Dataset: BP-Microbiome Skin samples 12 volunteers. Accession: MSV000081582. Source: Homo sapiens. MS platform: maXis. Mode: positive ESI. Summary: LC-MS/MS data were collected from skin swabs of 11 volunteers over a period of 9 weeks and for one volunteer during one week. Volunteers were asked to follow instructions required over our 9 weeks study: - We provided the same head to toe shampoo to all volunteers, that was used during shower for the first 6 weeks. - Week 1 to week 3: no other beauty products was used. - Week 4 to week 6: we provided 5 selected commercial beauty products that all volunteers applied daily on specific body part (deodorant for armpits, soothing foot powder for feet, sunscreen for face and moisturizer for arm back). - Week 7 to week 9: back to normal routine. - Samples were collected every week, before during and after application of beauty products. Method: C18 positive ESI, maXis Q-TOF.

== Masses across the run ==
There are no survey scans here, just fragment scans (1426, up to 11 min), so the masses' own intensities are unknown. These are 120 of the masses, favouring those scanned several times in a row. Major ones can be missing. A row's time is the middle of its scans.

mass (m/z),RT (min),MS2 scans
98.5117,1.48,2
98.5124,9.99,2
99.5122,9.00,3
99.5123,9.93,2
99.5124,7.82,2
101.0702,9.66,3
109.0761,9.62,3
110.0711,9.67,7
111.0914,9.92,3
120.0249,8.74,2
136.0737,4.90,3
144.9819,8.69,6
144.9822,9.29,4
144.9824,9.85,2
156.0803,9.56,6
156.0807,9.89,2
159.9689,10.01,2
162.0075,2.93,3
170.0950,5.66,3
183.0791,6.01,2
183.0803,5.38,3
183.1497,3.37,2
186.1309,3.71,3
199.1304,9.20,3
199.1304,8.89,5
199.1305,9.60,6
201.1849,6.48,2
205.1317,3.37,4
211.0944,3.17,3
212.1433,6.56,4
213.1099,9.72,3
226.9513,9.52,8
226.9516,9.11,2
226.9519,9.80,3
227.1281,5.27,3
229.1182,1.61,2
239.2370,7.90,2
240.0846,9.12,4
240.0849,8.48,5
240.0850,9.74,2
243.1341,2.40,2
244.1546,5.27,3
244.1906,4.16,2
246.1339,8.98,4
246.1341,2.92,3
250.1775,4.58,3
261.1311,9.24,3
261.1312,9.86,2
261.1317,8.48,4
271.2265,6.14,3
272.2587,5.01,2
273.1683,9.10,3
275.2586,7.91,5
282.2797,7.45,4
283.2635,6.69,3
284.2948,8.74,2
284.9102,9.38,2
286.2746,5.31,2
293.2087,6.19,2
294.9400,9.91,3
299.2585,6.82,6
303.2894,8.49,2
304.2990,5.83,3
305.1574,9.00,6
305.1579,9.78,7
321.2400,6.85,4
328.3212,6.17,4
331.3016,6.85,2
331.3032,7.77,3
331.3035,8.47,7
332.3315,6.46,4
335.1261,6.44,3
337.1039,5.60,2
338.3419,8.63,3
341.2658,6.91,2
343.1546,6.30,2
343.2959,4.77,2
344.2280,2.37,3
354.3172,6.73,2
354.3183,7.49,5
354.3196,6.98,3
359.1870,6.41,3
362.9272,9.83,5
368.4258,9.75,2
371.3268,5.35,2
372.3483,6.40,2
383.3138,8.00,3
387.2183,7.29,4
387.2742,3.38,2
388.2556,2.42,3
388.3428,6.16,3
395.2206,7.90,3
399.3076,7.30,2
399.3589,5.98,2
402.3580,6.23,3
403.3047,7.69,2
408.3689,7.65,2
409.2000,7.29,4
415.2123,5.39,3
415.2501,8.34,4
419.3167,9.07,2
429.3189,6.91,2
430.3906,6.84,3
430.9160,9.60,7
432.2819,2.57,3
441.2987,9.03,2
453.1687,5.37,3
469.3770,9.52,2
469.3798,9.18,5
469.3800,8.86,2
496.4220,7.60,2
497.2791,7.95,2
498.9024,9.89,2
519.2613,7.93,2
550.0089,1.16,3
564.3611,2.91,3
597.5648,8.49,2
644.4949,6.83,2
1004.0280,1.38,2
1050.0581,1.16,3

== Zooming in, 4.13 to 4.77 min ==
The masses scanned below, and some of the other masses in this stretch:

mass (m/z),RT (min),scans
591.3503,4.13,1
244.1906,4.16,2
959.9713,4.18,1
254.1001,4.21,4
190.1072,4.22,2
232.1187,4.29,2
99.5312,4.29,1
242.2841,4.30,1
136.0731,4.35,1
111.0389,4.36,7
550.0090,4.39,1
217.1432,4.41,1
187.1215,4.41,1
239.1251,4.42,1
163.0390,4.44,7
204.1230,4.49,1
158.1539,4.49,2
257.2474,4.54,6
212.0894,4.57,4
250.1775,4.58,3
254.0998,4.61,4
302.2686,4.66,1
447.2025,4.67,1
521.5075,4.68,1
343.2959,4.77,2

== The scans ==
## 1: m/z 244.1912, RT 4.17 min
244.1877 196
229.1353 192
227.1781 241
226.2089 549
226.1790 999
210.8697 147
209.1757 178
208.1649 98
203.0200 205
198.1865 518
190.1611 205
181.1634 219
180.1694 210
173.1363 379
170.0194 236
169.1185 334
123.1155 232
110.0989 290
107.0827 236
Ion formula C13H26NO3+; adduct and structure open. Some main peaks are unassigned, so the spectrum may be mixed.

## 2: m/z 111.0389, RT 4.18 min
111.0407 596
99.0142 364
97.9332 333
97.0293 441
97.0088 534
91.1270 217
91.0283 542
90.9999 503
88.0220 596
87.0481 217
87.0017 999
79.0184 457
No annotation.

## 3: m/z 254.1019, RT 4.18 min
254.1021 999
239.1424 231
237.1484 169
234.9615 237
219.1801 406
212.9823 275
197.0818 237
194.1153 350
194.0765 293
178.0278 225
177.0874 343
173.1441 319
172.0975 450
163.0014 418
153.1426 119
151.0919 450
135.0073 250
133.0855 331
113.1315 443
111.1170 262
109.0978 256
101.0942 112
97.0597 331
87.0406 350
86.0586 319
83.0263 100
By mass alone: 111.1170 C8H15+, 86.0586 C4H8NO+.

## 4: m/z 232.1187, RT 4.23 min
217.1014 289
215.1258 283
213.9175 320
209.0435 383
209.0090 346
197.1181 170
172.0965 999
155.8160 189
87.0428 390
Tentative composition C10H18NO5+. Some main peaks are unassigned, so the spectrum may be mixed.

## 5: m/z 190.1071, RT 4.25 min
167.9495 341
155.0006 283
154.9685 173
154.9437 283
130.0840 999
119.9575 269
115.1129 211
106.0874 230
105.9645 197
By mass alone: 115.1129 C7H15O+, 106.0874 C4H12NO2+.

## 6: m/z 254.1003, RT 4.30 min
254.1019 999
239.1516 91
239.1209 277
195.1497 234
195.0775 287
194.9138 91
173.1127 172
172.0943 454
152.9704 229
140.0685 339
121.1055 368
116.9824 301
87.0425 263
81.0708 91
By mass alone: 87.0425 C4H7O2+, 81.0708 C6H9+.

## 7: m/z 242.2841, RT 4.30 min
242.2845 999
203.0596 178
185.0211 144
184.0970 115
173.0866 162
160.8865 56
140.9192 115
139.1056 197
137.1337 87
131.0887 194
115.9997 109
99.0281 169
Tentative composition C16H36N+. Some main peaks are unassigned, so the spectrum may be mixed.

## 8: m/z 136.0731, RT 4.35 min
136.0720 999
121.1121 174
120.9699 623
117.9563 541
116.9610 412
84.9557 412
Tentative composition C6H11NNaO+. Another ion of the same compound would help confirm this. Some main peaks are unassigned, so the spectrum may be mixed.

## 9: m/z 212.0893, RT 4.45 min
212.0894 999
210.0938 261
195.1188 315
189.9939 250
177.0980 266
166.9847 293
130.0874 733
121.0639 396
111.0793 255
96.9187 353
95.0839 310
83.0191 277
Tentative composition C8H15NNaO4+. Another ion of the same compound would help confirm this.
Peak assignments: 212.0894 C8H15NNaO4+ precursor; 130.0874 C6H12NO2+; 121.0639 C8H9O+

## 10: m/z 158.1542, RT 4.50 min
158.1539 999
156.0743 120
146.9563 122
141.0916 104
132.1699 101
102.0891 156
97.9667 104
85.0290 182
Ion formula C9H20NO+; adduct and structure open. This scan alone may not settle the call.

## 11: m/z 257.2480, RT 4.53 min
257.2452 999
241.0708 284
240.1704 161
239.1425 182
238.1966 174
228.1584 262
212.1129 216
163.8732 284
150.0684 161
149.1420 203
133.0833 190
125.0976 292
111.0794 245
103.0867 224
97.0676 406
Tentative composition C16H33O2+. This scan alone may not settle the call. Some main peaks are unassigned, so the spectrum may be mixed.

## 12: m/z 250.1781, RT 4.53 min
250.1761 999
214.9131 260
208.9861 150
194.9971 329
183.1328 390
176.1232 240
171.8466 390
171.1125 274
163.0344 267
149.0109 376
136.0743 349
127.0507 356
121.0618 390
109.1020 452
Tentative composition C13H25NNaO2+. Another ion of the same compound would help confirm this.

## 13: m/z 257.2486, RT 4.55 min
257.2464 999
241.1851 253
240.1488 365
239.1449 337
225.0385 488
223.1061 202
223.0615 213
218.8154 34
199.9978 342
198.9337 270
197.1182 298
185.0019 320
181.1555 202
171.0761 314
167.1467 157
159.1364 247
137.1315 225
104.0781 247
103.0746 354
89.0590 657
Tentative composition C16H33O2+. This scan alone may not settle the call.

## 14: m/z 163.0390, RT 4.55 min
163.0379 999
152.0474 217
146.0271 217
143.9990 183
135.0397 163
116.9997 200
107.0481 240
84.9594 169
Tentative composition C9H7O3+.

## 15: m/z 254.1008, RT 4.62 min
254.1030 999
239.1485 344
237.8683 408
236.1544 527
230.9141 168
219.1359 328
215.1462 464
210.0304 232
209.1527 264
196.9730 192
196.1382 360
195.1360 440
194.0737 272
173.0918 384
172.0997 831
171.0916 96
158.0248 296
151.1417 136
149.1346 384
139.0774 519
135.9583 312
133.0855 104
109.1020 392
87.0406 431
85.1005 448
By mass alone: 109.1020 C8H13+, 85.1005 C6H13+.

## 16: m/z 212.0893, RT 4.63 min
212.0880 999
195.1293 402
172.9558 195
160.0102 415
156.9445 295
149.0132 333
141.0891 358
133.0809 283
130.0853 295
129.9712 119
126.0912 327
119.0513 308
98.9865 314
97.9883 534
Tentative composition C8H15NNaO4+. Another ion of the same compound would help confirm this.

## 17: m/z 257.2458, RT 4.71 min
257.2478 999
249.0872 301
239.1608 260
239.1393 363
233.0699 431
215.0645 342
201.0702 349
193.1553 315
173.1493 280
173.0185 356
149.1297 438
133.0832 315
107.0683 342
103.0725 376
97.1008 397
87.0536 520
Tentative composition C16H33O2+. This scan alone may not settle the call. Some main peaks are unassigned, so the spectrum may be mixed.

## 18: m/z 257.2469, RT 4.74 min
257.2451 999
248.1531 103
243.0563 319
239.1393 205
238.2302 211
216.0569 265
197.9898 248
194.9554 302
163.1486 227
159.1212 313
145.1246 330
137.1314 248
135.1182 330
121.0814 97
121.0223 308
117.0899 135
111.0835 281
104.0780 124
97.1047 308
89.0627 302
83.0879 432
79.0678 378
Tentative composition C16H33O2+. This scan alone may not settle the call. Some main peaks are unassigned, so the spectrum may be mixed.

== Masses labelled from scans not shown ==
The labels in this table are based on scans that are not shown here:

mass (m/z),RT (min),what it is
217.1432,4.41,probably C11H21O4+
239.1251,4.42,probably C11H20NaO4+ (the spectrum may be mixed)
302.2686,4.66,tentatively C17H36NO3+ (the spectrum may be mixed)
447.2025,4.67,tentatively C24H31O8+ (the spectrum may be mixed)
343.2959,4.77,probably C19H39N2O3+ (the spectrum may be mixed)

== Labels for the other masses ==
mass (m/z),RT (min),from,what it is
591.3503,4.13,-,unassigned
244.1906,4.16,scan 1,probably C13H26NO3+ (the spectrum may be mixed)
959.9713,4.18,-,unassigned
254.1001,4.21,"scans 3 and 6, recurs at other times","unassigned (perhaps background, or a peak's tail)"
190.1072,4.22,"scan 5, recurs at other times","unassigned (perhaps background, or a peak's tail)"
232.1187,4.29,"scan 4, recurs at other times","tentatively C10H18NO5+ (the spectrum may be mixed) (perhaps background, or a peak's tail)"
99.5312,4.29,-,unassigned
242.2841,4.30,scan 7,tentatively C16H36N+ (the spectrum may be mixed)
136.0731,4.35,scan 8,tentatively C6H11NNaO+ (the spectrum may be mixed)
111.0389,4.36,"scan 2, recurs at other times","unassigned (perhaps background, or a peak's tail)"
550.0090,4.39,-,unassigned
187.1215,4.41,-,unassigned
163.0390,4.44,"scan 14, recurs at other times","tentatively C9H7O3+ (perhaps background, or a peak's tail)"
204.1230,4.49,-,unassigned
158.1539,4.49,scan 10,probably C9H20NO+
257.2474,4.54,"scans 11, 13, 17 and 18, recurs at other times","tentatively C16H33O2+ (the spectrum may be mixed) (perhaps background, or a peak's tail)"
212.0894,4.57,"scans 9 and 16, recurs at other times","tentatively C8H15NNaO4+ (perhaps background, or a peak's tail)"
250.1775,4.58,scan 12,tentatively C13H25NNaO2+
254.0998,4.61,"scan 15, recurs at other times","unassigned (perhaps background, or a peak's tail)"
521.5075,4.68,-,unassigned